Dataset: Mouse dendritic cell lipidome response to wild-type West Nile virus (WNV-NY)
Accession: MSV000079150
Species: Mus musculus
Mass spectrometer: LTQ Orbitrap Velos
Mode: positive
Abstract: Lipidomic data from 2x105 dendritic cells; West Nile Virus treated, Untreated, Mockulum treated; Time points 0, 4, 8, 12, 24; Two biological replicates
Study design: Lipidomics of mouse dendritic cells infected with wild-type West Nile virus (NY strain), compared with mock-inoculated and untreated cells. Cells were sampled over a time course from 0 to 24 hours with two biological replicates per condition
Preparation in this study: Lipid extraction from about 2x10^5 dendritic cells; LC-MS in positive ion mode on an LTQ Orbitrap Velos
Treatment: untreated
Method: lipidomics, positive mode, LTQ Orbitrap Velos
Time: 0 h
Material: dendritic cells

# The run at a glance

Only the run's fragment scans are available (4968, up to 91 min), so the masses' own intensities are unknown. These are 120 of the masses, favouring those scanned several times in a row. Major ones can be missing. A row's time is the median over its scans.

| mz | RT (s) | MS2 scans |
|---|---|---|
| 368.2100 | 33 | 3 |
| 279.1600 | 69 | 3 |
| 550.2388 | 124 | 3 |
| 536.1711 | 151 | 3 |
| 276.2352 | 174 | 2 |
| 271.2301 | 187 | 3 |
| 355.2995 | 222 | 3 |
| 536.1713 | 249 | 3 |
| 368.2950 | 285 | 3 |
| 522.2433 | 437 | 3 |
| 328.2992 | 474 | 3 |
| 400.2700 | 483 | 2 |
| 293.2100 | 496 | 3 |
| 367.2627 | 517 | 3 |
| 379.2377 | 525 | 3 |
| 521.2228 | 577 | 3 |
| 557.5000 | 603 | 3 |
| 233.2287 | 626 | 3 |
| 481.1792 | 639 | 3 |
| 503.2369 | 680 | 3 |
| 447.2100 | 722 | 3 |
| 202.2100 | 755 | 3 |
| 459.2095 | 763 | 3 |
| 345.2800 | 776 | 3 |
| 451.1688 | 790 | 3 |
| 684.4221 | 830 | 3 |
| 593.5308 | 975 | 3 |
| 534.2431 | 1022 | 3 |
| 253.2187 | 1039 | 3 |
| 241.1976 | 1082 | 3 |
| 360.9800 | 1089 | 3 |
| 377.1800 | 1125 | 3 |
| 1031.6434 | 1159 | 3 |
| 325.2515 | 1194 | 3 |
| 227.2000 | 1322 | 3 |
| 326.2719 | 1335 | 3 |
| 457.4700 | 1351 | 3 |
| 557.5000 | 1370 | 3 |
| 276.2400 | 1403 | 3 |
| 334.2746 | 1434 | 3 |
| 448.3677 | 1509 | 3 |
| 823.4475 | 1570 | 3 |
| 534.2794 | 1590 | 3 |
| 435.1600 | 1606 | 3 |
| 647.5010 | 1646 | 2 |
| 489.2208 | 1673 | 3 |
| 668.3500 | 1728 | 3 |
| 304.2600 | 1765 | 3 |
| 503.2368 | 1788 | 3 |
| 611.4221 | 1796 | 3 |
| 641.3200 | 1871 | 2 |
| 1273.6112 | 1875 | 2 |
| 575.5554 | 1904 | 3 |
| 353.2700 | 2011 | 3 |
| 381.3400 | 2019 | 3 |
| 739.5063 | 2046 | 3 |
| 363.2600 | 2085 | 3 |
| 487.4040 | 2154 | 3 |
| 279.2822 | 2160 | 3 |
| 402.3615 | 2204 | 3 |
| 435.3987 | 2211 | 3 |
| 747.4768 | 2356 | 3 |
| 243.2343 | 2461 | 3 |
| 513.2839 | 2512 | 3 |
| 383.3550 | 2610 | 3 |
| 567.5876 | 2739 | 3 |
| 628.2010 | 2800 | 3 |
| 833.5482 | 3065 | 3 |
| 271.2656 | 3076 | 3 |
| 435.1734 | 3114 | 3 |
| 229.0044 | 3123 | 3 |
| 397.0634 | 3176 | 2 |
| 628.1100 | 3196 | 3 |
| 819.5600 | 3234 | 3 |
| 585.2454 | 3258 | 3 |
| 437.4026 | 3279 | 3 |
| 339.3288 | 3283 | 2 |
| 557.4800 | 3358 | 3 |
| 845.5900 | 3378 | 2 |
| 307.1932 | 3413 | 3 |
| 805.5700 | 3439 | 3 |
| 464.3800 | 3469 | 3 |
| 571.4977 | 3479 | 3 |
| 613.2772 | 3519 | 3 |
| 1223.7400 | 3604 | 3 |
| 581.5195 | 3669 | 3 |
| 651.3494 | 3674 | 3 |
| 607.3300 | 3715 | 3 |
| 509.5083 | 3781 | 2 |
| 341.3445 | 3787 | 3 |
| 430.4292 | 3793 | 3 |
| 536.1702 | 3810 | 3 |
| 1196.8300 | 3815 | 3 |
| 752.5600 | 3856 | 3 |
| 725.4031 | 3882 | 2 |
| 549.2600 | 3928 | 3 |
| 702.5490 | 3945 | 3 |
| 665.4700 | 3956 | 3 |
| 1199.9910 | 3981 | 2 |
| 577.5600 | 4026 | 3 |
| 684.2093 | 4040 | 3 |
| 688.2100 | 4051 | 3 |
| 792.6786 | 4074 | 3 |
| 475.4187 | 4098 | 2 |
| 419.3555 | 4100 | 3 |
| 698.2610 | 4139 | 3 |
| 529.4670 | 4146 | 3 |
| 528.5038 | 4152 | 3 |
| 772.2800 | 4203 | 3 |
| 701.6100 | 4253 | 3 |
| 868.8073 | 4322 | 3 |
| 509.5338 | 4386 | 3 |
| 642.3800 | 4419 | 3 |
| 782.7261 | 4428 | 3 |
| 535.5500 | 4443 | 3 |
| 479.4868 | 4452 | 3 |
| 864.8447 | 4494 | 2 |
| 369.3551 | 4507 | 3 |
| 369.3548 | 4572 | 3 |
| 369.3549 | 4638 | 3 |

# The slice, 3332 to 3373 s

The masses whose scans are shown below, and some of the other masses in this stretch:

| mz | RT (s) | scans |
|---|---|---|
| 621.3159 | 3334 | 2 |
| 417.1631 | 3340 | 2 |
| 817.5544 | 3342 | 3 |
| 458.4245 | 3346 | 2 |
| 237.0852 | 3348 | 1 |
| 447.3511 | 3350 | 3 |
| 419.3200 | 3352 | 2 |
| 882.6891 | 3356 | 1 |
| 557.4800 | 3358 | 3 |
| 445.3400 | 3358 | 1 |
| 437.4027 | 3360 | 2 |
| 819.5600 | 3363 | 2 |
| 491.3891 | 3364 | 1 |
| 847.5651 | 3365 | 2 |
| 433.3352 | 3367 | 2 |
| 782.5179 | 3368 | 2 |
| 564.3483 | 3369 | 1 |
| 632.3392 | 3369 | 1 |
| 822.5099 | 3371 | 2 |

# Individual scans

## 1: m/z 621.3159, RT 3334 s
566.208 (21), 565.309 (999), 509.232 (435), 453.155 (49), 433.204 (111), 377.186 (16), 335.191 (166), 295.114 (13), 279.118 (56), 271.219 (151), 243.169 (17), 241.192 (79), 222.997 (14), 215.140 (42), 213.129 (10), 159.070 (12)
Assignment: Composition C33H51O7P2+; not identified further. A better scan would help confirm this. Much of the strong signal is not assigned to this ion.

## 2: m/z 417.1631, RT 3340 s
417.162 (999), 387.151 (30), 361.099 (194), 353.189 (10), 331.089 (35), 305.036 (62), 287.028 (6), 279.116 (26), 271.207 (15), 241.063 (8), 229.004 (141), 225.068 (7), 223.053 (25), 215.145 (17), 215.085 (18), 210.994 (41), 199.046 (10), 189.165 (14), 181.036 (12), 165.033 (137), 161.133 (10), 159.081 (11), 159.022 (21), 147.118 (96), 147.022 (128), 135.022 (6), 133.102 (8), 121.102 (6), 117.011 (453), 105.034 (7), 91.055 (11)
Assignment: [M+H]+ of C19H30O6P2; a weak lead is CC(C)(C)c1ccc(OP2OCC3(COP(O)OC3)CO2)c(C(C)(C)C)c1 or something close to it.
Ranked candidates for C19H30O6P2 [M+H]+:
  CC(C)(C)c1ccc(OP2OCC3(COP(O)OC3)CO2)c(C(C)(C)C)c1 0.35
  CC(C)(C)c1cccc(C(C)(C)C)c1OP1OCC2(COP(O)OC2)CO1 (in silico) 0.03
  none of these 0.62
Fragment ions:
  147.022 = C5H8O3P+
  147.118 = C11H15+
  159.022 = C6H8O3P+
  210.994 = C5H9O5P2+
  215.085 = C10H16O3P+
  223.053 = C11H12O3P+
  229.004 = C5H11O6P2+
  279.116 = C15H20O3P+
  305.036 = C11H15O6P2+
  331.089 = C14H21O5P2+
  361.099 = C15H23O6P2+
  387.151 = C18H29O5P2+
  417.162 = C19H31O6P2+ precursor

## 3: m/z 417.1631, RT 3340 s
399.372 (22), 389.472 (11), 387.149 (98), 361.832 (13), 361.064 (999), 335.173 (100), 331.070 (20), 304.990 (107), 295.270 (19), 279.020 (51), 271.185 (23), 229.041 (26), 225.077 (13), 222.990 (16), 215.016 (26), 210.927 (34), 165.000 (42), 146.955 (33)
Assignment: Composition C19H31O6P2+; not identified further. A better scan would help confirm this. Much of the strong signal is not assigned to this ion.

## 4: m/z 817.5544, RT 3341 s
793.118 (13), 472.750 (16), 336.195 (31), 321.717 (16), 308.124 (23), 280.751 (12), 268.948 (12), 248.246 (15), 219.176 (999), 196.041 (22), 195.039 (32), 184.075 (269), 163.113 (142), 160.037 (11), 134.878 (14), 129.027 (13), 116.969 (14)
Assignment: C48H73N4O7+; most likely C48H69N3O7 as [M+NH4]+. No structure assigned. Another ion of the same compound would help confirm this.
Fragment ions:
  163.113 = C11H15O+
  219.176 = C15H23O+

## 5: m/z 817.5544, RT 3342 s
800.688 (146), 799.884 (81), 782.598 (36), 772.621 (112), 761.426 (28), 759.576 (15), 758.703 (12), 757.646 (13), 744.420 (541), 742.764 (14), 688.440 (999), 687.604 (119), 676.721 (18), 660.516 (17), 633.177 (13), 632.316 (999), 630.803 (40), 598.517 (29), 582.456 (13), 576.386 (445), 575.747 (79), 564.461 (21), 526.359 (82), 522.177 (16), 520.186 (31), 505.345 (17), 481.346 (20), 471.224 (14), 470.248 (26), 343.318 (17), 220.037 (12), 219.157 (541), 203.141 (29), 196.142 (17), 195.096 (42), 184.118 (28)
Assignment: Best ion formula, uncertain: C48H73N4O7+. Another ion of the same compound would help confirm this.

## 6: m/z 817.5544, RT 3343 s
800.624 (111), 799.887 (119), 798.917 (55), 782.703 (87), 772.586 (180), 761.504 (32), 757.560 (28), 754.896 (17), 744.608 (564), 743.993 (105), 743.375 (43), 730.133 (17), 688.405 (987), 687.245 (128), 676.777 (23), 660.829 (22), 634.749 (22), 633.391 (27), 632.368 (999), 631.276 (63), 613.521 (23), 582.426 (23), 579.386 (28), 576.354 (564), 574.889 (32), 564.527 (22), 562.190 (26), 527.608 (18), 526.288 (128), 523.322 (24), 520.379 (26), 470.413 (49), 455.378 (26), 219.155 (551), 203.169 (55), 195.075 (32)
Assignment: Best ion formula, uncertain: C48H73N4O7+. Another ion of the same compound would help confirm this.

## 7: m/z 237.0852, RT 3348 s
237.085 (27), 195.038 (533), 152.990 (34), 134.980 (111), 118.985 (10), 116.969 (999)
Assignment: Reads as calcium adduct ion (CaC8H21O3S+).

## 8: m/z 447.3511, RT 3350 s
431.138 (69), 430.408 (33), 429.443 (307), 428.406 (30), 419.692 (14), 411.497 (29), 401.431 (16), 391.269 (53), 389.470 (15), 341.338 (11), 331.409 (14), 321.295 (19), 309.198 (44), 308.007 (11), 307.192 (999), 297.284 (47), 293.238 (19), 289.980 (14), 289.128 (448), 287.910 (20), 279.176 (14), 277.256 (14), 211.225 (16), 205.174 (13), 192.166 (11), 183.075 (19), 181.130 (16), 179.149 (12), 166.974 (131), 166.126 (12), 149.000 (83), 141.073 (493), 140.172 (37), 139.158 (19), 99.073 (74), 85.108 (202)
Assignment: Best ion formula, uncertain: C28H47O4+.

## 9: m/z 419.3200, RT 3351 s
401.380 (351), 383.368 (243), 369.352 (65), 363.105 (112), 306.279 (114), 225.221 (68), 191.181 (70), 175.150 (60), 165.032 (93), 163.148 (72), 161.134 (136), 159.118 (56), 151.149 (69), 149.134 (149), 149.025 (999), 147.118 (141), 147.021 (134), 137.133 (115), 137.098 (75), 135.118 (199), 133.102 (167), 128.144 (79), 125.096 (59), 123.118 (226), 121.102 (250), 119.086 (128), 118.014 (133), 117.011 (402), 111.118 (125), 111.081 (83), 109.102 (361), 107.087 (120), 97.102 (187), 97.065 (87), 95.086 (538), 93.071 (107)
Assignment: Best ion formula, uncertain: C26H43O4+.
Fragment ions:
  93.071 = C7H9+
  95.086 = C7H11+
  97.065 = C6H9O+
  97.102 = C7H13+
  107.087 = C8H11+
  109.102 = C8H13+
  111.081 = C7H11O+
  111.118 = C8H15+
  119.086 = C9H11+
  121.102 = C9H13+
  123.118 = C9H15+
  125.096 = C8H13O+
  133.102 = C10H13+
  135.118 = C10H15+
  137.098 = C9H13O+
  137.133 = C10H17+
  147.118 = C11H15+
  149.025 = C8H5O3+
  149.134 = C11H17+
  151.149 = C11H19+
  159.118 = C12H15+
  161.134 = C12H17+
  175.150 = C13H19+
  191.181 = C14H23+

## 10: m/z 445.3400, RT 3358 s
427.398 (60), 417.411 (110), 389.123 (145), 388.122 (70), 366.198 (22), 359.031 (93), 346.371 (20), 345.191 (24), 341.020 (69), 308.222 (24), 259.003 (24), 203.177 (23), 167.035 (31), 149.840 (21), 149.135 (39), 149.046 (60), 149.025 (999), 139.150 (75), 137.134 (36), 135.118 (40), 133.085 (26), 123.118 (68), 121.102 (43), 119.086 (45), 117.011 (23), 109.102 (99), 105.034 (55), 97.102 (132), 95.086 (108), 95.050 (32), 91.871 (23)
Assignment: Small ions: 139.150 C10H19+, 123.118 C9H15+, 109.102 C8H13+, 97.102 C7H13+, 95.086 C7H11+.

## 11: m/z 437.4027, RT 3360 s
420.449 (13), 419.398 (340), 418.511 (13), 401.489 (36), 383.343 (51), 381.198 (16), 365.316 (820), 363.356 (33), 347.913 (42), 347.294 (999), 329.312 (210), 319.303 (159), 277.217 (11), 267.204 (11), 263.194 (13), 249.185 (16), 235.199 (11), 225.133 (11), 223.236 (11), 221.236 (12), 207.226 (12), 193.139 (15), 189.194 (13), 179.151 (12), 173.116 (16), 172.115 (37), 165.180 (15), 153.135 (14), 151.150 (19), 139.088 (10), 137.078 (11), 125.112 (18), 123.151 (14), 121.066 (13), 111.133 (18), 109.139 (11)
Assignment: Best ion formula, uncertain: C28H53O3+. A better scan would help confirm this. Much of the strong signal is not assigned to this ion.

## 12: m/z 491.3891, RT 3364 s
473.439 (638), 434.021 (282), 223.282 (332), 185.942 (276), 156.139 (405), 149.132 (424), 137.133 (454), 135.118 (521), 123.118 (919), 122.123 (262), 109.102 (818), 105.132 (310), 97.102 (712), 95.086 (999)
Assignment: Best ion formula, uncertain: C29H51N2O4+.
Ranked candidates for C29H47NO4 [M+NH4]+:
  CC(=O)OC1CCC2(C)C(=C([N+](=O)[O-])CC3C2CCC2(C)C(C(C)CCCC(C)C)CCC32)C1 0.39
  CC(=O)OC1=C([N+](=O)[O-])CC2(C)C(CCC3C2CCC2(C)C(C(C)CCCC(C)C)CCC32)C1 0.09
  CC(=O)OC1CCC2(C)C(=C([N+](=O)[O-])CC3C2CCC2(C)C(CC(C)CCC(C)C)CCC32)C1 0.04
  none of these 0.48
Fragment ions:
  95.086 = C7H11+
  97.102 = C7H13+
  109.102 = C8H13+
  123.118 = C9H15+
  135.118 = C10H15+
  137.133 = C10H17+
  156.139 = C9H18NO+

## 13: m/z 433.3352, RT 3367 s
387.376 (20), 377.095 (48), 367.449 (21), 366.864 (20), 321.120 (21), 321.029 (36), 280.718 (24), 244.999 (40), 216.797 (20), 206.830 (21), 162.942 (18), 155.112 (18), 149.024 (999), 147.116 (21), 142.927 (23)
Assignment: Formula candidates: C27H45O4+ 0.11.

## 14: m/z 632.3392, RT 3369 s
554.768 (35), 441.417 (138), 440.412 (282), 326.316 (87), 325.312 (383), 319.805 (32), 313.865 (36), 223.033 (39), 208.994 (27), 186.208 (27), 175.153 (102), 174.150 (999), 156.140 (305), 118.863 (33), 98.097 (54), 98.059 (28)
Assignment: Small ions: 174.150 C9H20NO2+, 156.140 C9H18NO+, 98.097 C6H12N+.

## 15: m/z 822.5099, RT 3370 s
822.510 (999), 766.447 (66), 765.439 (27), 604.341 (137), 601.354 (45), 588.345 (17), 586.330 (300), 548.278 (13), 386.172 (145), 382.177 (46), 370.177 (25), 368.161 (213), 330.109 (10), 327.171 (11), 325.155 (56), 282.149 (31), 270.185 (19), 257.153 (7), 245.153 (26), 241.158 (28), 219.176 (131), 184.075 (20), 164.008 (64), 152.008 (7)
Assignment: C48H69N3NaO7+; most likely C48H69N3O7 as [M+Na]+. No structure assigned.
Ranked candidates for C48H69N3O7 [M+Na]+:
  CC(C)(C)c1cc(Cn2c(=O)n(Cc3cc(C(C)(C)C)c(O)c(C(C)(C)C)c3)c(=O)n(Cc3cc(C(C)(C)C)c(O)c(C(C)(C)CO)c3)c2=O)cc(C(C)(C)C)c1O (in silico) 0.07
  CC(C)(C)c1cc(Cn2c(=O)n(Cc3cc(C(C)(C)C)c(O)c(C(C)(C)C)c3)c(=O)n(C(O)c3cc(C(C)(C)C)c(O)c(C(C)(C)C)c3)c2=O)cc(C(C)(C)C)c1O (in silico) 0.04
  CC(C)(C)c1cc(Cn2c(=O)n(Cc3cc(C(C)(C)C)c(O)c(C(C)(C)C)c3)c(=O)n(Cc3cc(C(C)(C)C)c(O)c(C(C)(C)C)c3O)c2=O)cc(C(C)(C)C)c1O (in silico) 0.04
  none of these 0.85
Fragment ions:
  164.008 = C4H3N3NaO3+
  184.075 = C10H11NNaO+
  219.176 = C15H23O+
  241.158 = C15H22NaO+
  245.153 = C14H22NaO2+
  270.185 = C16H25NNaO+
  282.149 = C16H21NNaO2+
  325.155 = C17H22N2NaO3+
  368.161 = C18H23N3NaO4+
  370.177 = C18H25N3NaO4+
  382.177 = C19H25N3NaO4+
  386.172 = C18H25N3NaO5+
  548.278 = C29H39N3NaO6+
  588.345 = C33H47N3NaO5+
  766.447 = C44H61N3NaO7+
  822.510 = C48H69N3NaO7+ precursor

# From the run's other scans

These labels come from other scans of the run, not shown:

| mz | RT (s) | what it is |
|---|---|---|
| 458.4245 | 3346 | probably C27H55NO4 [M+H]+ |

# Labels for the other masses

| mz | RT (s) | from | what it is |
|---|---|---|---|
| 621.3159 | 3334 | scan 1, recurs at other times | probably C33H51O7P2+ (the spectrum may be mixed) (perhaps background, or a peak's tail) |
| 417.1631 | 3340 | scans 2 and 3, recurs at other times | tentatively CC(C)(C)c1ccc(OP2OCC3(COP(O)OC3)CO2)c(C(C)(C)C)c1 or an isomer, C19H30O6P2 [M+H]+, usually a lab contaminant (perhaps background, or a peak's tail) |
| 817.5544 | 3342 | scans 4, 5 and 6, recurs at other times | probably C48H69N3O7 [M+NH4]+ (perhaps background, or a peak's tail) |
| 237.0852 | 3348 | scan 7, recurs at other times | probably a calcium adduct ion (perhaps background, or a peak's tail) |
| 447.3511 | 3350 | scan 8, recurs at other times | tentatively C28H47O4+ (perhaps background, or a peak's tail) |
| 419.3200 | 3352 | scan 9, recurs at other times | tentatively C26H43O4+ (perhaps background, or a peak's tail) |
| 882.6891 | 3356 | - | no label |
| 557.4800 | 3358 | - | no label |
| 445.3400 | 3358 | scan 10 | no label |
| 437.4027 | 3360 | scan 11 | tentatively C28H53O3+ (the spectrum may be mixed) |
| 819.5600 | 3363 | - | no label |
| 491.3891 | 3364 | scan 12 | tentatively C29H51N2O4+ |
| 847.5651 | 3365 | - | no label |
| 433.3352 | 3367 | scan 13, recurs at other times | no label (perhaps background, or a peak's tail) |
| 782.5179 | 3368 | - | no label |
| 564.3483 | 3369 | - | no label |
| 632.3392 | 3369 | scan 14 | no label |
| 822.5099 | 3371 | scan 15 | probably C48H69N3O7 [M+Na]+ |